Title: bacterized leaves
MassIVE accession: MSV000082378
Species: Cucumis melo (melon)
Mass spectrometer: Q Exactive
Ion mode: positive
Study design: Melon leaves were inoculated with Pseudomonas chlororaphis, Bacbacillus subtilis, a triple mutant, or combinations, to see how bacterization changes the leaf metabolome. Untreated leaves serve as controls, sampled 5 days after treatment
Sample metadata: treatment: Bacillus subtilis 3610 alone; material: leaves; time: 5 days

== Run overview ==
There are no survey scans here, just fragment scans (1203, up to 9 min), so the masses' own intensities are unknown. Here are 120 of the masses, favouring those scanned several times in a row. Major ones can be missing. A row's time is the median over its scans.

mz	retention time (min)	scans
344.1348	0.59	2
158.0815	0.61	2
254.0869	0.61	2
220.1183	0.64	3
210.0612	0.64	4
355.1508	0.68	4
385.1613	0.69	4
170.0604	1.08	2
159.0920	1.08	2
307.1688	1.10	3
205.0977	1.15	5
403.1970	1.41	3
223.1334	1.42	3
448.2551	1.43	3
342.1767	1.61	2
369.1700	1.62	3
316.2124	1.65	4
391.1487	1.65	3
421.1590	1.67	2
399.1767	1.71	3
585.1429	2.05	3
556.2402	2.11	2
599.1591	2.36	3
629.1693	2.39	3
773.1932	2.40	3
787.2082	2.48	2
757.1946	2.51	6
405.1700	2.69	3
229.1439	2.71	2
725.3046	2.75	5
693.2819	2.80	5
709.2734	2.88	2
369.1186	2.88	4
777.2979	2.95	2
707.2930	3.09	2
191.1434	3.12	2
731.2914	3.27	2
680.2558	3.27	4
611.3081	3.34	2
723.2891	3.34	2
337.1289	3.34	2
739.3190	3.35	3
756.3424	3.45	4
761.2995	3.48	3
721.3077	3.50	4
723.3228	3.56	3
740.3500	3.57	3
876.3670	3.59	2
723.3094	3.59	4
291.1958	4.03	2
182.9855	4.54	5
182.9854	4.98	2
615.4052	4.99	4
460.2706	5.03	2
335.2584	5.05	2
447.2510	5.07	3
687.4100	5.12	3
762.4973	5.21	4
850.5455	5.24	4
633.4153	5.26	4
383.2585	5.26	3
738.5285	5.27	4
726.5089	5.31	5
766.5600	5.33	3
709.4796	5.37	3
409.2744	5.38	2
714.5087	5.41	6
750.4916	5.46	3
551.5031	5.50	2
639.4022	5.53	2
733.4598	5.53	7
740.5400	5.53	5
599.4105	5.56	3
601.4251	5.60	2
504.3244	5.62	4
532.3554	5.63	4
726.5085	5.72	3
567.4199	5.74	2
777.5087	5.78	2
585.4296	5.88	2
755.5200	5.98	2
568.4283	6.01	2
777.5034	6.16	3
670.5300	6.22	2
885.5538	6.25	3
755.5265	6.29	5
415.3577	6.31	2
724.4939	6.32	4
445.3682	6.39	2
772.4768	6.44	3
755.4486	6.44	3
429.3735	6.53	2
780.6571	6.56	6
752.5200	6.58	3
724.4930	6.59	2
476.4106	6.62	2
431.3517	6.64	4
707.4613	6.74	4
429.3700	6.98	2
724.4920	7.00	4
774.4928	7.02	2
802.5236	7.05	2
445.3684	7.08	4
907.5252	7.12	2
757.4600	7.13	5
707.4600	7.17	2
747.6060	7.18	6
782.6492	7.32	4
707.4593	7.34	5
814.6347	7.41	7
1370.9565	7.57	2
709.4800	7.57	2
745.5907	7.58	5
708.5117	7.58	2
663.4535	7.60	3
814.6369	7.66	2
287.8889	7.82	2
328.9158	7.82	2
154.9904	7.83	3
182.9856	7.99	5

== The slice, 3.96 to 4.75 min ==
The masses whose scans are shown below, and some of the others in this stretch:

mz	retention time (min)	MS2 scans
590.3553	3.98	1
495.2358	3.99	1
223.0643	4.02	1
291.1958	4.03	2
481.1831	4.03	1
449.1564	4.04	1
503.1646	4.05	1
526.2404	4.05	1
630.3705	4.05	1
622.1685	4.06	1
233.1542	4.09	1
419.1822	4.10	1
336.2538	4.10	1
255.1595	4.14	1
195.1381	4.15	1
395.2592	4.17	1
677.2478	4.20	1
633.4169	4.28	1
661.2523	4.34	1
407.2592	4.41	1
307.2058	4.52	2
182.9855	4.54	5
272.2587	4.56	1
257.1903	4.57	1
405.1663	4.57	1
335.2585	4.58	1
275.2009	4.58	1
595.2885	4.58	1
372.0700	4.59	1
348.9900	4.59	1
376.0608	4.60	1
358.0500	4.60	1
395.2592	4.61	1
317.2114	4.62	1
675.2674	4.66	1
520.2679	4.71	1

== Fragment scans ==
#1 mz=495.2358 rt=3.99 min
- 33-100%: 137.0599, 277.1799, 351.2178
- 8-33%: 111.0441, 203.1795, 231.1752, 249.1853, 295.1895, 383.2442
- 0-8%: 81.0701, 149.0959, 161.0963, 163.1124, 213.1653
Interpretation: Candidate ion formulas, none certain: C27H36NaO7+ 0.62. If right, neutral C27H36O7, [M+Na]+. Under C27H36NaO7+: fragments: 351.2178 C20H31O5+, 295.1895 C15H28NaO4+, 277.1799 C17H25O3+, 249.1853 C16H25O2+, 231.1752 C16H23O+, 203.1795 C15H23+, 161.0963 C11H13O+, 149.0959 C10H13O+, 137.0599 C8H9O2+, 111.0441 C6H7O2+, 81.0701 C6H9+.

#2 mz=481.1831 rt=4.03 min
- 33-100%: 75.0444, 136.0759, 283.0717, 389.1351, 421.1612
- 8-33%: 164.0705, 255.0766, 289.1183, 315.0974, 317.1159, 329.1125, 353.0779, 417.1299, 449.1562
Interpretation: Ion formula probably C22H29N2O10+.
Annotated peaks: 75.0444: C3H7O2+ | 136.0759: C8H10NO+ | 164.0705: C9H10NO2+ | 255.0766: C14H11N2O3+ | 289.1183: C15H17N2O4+ | 315.0974: C16H15N2O5+ | 329.1125: C17H17N2O5+ | 389.1351: C19H21N2O7+ | 417.1299: C20H21N2O8+ | 421.1612: C20H25N2O8+ | 449.1562: C21H25N2O9+

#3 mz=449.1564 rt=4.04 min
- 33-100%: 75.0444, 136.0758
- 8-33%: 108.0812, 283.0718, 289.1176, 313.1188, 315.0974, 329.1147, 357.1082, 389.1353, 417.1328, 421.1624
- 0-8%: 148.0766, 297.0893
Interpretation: Candidate ion formulas, none certain: C21H25N2O9+ 0.69. If right, neutral C21H24N2O9, [M+H]+. Under C21H25N2O9+: peaks explained: 421.1624 C20H25N2O8+, 389.1353 C19H21N2O7+, 357.1082 C18H17N2O6+, 329.1147 C17H17N2O5+, 315.0974 C16H15N2O5+, 313.1188 C17H17N2O4+, 289.1176 C15H17N2O4+, 283.0718 C15H11N2O4+, 148.0766 C9H10NO+, 136.0758 C8H10NO+, 108.0812 C7H10N+, 75.0444 C3H7O2+. Neutral losses: CO to 421.1624, C2H4O2 to 389.1353.

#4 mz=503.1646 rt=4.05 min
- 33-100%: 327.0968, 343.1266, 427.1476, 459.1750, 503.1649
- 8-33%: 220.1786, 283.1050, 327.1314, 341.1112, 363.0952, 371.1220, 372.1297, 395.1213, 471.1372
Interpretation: Ion formula probably C22H28N2NaO10+.
Annotated peaks: 283.1050: C14H16N2NaO3+ | 327.1314: C16H20N2NaO4+ | 341.1112: C16H18N2NaO5+ | 343.1266: C16H20N2NaO5+ | 363.0952: C17H17NO8+• | 371.1220: C17H20N2NaO6+ | 372.1297: C16H22NO9+ | 395.1213: C19H20N2NaO6+ | 427.1476: C20H24N2NaO7+ | 459.1750: C21H28N2NaO8+ | 471.1372: C21H24N2NaO9+ | 503.1649: precursor

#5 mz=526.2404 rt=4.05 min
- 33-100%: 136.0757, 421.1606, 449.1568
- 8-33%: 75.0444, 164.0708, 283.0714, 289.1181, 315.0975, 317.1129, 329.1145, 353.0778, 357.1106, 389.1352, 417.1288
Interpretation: By mass alone: 136.0757 C8H10NO+, 75.0444 C3H7O2+. Commonly read as 136.0757 (tyrosine immonium), though other structures fit.

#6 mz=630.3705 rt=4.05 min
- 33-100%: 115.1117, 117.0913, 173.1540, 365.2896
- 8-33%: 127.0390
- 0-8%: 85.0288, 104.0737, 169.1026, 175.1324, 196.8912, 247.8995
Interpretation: Ion formula probably C28H56NO14+.
Annotated peaks: 85.0288: C4H5O2+ | 115.1117: C7H15O+ | 117.0913: C6H13O2+ | 127.0390: C6H7O3+ | 173.1540: C10H21O2+ | 175.1324: C9H19O3+ | 365.2896: C19H41O6+

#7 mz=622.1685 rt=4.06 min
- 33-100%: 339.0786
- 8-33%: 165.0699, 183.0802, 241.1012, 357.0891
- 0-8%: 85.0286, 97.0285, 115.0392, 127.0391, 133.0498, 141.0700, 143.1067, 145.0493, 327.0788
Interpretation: Candidate ion formulas, none certain: C28H33NO13P+ 0.09. By mass alone: 85.0286 C4H5O2+.

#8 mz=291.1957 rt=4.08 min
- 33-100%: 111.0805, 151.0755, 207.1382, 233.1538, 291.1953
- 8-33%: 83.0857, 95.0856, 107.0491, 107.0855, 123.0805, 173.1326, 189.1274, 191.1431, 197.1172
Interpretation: Ion formula C18H27O3+; adduct and structure open.
Annotated peaks: 83.0857: C6H11+ | 95.0856: C7H11+ | 107.0491: C7H7O+ | 107.0855: C8H11+ | 111.0805: C7H11O+ | 123.0805: C8H11O+ | 151.0755: C9H11O2+ | 173.1326: C13H17+ | 189.1274: C13H17O+ | 191.1431: C13H19O+ | 197.1172: C11H17O3+ | 207.1382: C13H19O2+ | 233.1538: C15H21O2+ | 291.1953: precursor

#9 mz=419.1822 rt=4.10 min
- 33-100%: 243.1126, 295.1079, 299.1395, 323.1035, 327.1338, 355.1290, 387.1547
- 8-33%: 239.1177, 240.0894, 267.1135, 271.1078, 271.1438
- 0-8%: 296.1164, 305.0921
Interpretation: Neutral losses: CH4O to 387.1547, C6H12O6 to 239.1177.

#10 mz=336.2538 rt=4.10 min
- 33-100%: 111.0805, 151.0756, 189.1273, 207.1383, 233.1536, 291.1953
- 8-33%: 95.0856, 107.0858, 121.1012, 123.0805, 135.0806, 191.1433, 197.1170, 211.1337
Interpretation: Ion formula C20H34NO3+; adduct and structure open.
Annotated peaks: 95.0856: C7H11+ | 107.0858: C8H11+ | 111.0805: C7H11O+ | 121.1012: C9H13+ | 123.0805: C8H11O+ | 135.0806: C9H11O+ | 151.0756: C9H11O2+ | 189.1273: C13H17O+ | 191.1433: C13H19O+ | 197.1170: C11H17O3+ | 207.1383: C13H19O2+ | 211.1337: C12H19O3+ | 233.1536: C15H21O2+ | 291.1953: C18H27O3+

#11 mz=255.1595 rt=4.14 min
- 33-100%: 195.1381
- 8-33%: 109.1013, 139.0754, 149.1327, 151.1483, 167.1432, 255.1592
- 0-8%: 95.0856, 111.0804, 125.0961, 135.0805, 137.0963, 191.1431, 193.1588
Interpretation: Ion formula C14H23O4+; adduct and structure open.
Annotated peaks: 95.0856: C7H11+ | 109.1013: C8H13+ | 125.0961: C8H13O+ | 137.0963: C9H13O+ | 139.0754: C8H11O2+ | 149.1327: C11H17+ | 151.1483: C11H19+ | 167.1432: C11H19O+ | 191.1431: C13H19O+ | 195.1381: C12H19O2+ | 255.1592: precursor

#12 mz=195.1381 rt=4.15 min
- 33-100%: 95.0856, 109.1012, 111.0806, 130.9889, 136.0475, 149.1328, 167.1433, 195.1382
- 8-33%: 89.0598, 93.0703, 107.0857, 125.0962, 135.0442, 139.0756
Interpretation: Ion formula C12H19O2+; adduct and structure open.
Annotated peaks: 93.0703: C7H9+ | 95.0856: C7H11+ | 107.0857: C8H11+ | 109.1012: C8H13+ | 111.0806: C7H11O+ | 125.0962: C8H13O+ | 139.0756: C8H11O2+ | 149.1328: C11H17+ | 167.1433: C11H19O+ | 195.1382: precursor

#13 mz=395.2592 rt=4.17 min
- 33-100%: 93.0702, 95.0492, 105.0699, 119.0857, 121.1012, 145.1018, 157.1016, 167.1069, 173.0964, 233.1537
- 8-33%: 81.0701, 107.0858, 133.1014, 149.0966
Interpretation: Ion formula probably C26H35O3+.
Annotated peaks: 81.0701: C6H9+ | 93.0702: C7H9+ | 95.0492: C6H7O+ | 105.0699: C8H9+ | 107.0858: C8H11+ | 119.0857: C9H11+ | 121.1012: C9H13+ | 133.1014: C10H13+ | 145.1018: C11H13+ | 149.0966: C10H13O+ | 157.1016: C12H13+ | 167.1069: C10H15O2+ | 173.0964: C12H13O+ | 233.1537: C15H21O2+

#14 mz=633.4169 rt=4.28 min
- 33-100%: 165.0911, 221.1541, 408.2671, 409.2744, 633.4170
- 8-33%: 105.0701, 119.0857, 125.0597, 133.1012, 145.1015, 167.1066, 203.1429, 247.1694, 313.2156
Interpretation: Candidate ion formulas, none certain: C40H57O6+ 0.40. By mass alone: 145.1015 C11H13+, 133.1012 C10H13+, 125.0597 C7H9O2+, 119.0857 C9H11+, 105.0701 C8H9+.

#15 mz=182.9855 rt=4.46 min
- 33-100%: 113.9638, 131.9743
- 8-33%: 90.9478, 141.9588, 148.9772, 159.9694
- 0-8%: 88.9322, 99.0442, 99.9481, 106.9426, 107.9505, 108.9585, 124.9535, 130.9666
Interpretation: Likely inorganic or metal-containing ion.

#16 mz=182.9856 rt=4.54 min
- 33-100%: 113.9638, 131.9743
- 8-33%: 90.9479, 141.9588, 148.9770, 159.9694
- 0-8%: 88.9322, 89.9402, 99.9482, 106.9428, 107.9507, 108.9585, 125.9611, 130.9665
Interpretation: Likely inorganic or metal-containing ion.

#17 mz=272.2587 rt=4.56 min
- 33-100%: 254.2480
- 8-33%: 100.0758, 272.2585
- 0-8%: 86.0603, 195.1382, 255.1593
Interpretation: C16H34NO2+; most likely C16H33NO2 as [M+H]+. No structure assigned.
Annotated peaks: 86.0603: C4H8NO+ | 100.0758: C5H10NO+ | 254.2480: C16H32NO+ | 272.2585: precursor
Possible structures for C16H33NO2 [M+H]+ (probability): CCCCCCCCCCCCN1CCOC(O)C1 (in silico) (11%) | other (89%)

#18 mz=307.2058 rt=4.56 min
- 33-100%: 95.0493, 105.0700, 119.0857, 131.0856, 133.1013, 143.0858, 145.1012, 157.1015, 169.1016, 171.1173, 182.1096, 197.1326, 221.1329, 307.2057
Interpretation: Ion formula probably C22H27O+.
Annotated peaks: 95.0493: C6H7O+ | 105.0700: C8H9+ | 119.0857: C9H11+ | 131.0856: C10H11+ | 133.1013: C10H13+ | 143.0858: C11H11+ | 145.1012: C11H13+ | 157.1015: C12H13+ | 169.1016: C13H13+ | 171.1173: C13H15+ | 182.1096: C14H14+• | 197.1326: C15H17+ | 221.1329: C17H17+ | 307.2057: precursor

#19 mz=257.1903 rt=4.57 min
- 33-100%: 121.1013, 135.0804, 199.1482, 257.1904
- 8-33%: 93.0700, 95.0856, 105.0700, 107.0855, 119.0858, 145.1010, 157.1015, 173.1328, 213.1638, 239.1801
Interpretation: Ion formula C18H25O+; adduct and structure open. Likely class: Prenol lipids.
Annotated peaks: 93.0700: C7H9+ | 95.0856: C7H11+ | 105.0700: C8H9+ | 107.0855: C8H11+ | 119.0858: C9H11+ | 121.1013: C9H13+ | 135.0804: C9H11O+ | 145.1010: C11H13+ | 157.1015: C12H13+ | 173.1328: C13H17+ | 199.1482: C15H19+ | 213.1638: C16H21+ | 239.1801: C18H23+ | 257.1904: precursor

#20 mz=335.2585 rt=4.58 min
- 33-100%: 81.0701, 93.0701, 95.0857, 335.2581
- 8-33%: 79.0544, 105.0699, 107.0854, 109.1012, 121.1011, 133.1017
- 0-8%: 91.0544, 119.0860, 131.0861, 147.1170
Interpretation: Ion formula C21H35O3+; adduct and structure open.
Annotated peaks: 79.0544: C6H7+ | 81.0701: C6H9+ | 91.0544: C7H7+ | 93.0701: C7H9+ | 95.0857: C7H11+ | 105.0699: C8H9+ | 107.0854: C8H11+ | 109.1012: C8H13+ | 119.0860: C9H11+ | 121.1011: C9H13+ | 131.0861: C10H11+ | 133.1017: C10H13+ | 147.1170: C11H15+ | 335.2581: precursor

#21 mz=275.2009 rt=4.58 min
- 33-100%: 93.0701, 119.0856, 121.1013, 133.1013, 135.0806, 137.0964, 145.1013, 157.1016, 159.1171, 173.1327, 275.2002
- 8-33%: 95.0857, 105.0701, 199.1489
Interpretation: Ion formula C18H27O2+; adduct and structure open.
Annotated peaks: 93.0701: C7H9+ | 95.0857: C7H11+ | 105.0701: C8H9+ | 119.0856: C9H11+ | 121.1013: C9H13+ | 133.1013: C10H13+ | 135.0806: C9H11O+ | 137.0964: C9H13O+ | 145.1013: C11H13+ | 157.1016: C12H13+ | 159.1171: C12H15+ | 173.1327: C13H17+ | 199.1489: C15H19+ | 275.2002: precursor

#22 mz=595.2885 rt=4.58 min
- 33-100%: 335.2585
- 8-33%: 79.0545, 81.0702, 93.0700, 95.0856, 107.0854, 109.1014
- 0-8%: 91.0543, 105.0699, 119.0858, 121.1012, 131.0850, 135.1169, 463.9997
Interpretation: Likely the lipid LPI 18:3 (C27H47O12P, [M+H]+).
Annotated peaks: 79.0545: C6H7+ | 81.0702: C6H9+ | 93.0700: C7H9+ | 95.0856: C7H11+ | 107.0854: C8H11+ | 109.1014: C8H13+ | 121.1012: C9H13+ | 135.1169: C10H15+ | 335.2585: C21H35O3+

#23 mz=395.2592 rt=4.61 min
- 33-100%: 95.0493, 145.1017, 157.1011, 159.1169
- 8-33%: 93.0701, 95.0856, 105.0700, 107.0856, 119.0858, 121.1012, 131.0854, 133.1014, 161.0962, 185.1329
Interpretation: Ion formula C26H35O3+; adduct and structure open.
Annotated peaks: 93.0701: C7H9+ | 95.0493: C6H7O+ | 95.0856: C7H11+ | 105.0700: C8H9+ | 107.0856: C8H11+ | 119.0858: C9H11+ | 121.1012: C9H13+ | 131.0854: C10H11+ | 133.1014: C10H13+ | 145.1017: C11H13+ | 157.1011: C12H13+ | 159.1169: C12H15+ | 161.0962: C11H13O+ | 185.1329: C14H17+

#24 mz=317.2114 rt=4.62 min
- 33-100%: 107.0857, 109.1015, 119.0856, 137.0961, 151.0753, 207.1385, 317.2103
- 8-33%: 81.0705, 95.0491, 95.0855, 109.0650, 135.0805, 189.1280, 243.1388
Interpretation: Ion formula C20H29O3+; adduct and structure open.
Annotated peaks: 81.0705: C6H9+ | 95.0491: C6H7O+ | 95.0855: C7H11+ | 107.0857: C8H11+ | 109.0650: C7H9O+ | 109.1015: C8H13+ | 119.0856: C9H11+ | 135.0805: C9H11O+ | 137.0961: C9H13O+ | 151.0753: C9H11O2+ | 189.1280: C13H17O+ | 207.1385: C13H19O2+ | 243.1388: C16H19O2+ | 317.2103: precursor

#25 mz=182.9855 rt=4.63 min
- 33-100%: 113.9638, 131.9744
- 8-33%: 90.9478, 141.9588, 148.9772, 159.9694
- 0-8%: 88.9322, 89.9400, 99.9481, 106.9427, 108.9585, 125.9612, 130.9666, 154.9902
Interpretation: Likely inorganic or metal-containing ion.

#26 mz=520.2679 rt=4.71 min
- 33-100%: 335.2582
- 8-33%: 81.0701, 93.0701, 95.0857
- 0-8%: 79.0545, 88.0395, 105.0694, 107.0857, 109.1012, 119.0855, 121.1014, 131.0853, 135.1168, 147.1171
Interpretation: Ion formula C24H43NO9P+; adduct and structure open. Likely class: Glycerophospholipids.
Annotated peaks: 79.0545: C6H7+ | 81.0701: C6H9+ | 93.0701: C7H9+ | 95.0857: C7H11+ | 107.0857: C8H11+ | 109.1012: C8H13+ | 121.1014: C9H13+ | 335.2582: C21H35O3+

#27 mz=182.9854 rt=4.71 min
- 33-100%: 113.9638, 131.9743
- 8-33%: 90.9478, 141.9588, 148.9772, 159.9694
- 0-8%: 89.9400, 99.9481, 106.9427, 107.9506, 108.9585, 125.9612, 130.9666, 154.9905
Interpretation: Likely inorganic or metal-containing ion.

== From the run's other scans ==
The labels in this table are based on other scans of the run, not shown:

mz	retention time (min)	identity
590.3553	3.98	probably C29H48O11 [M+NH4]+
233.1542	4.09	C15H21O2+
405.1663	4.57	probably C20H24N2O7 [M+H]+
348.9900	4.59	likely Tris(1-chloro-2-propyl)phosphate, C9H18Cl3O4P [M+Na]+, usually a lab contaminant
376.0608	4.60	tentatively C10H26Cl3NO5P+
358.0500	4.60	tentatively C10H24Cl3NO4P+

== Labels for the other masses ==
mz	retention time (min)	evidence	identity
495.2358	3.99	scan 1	unknown
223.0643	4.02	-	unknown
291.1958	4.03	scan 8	C18H27O3+
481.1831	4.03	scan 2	tentatively C22H29N2O10+
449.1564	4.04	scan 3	unknown
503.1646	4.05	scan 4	tentatively C22H28N2NaO10+
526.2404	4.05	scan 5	unknown
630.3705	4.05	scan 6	tentatively C28H56NO14+
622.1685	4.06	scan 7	unknown
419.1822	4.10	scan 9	unknown
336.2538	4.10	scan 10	C20H34NO3+
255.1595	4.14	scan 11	C14H23O4+
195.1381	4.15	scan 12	C12H19O2+
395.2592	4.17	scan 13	tentatively C26H35O3+
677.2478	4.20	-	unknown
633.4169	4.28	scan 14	unknown
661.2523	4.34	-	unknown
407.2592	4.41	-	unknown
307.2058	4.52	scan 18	tentatively C22H27O+
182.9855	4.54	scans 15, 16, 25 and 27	probably an inorganic or metal-containing ion
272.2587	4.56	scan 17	probably C16H33NO2 [M+H]+
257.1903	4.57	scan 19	C18H25O+
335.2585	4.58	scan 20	C21H35O3+
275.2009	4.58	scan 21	C18H27O2+
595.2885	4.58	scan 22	likely LPI 18:3, C27H47O12P [M+H]+
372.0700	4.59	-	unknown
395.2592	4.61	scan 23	C26H35O3+
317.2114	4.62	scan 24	C20H29O3+
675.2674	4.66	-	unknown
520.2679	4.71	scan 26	C24H43NO9P+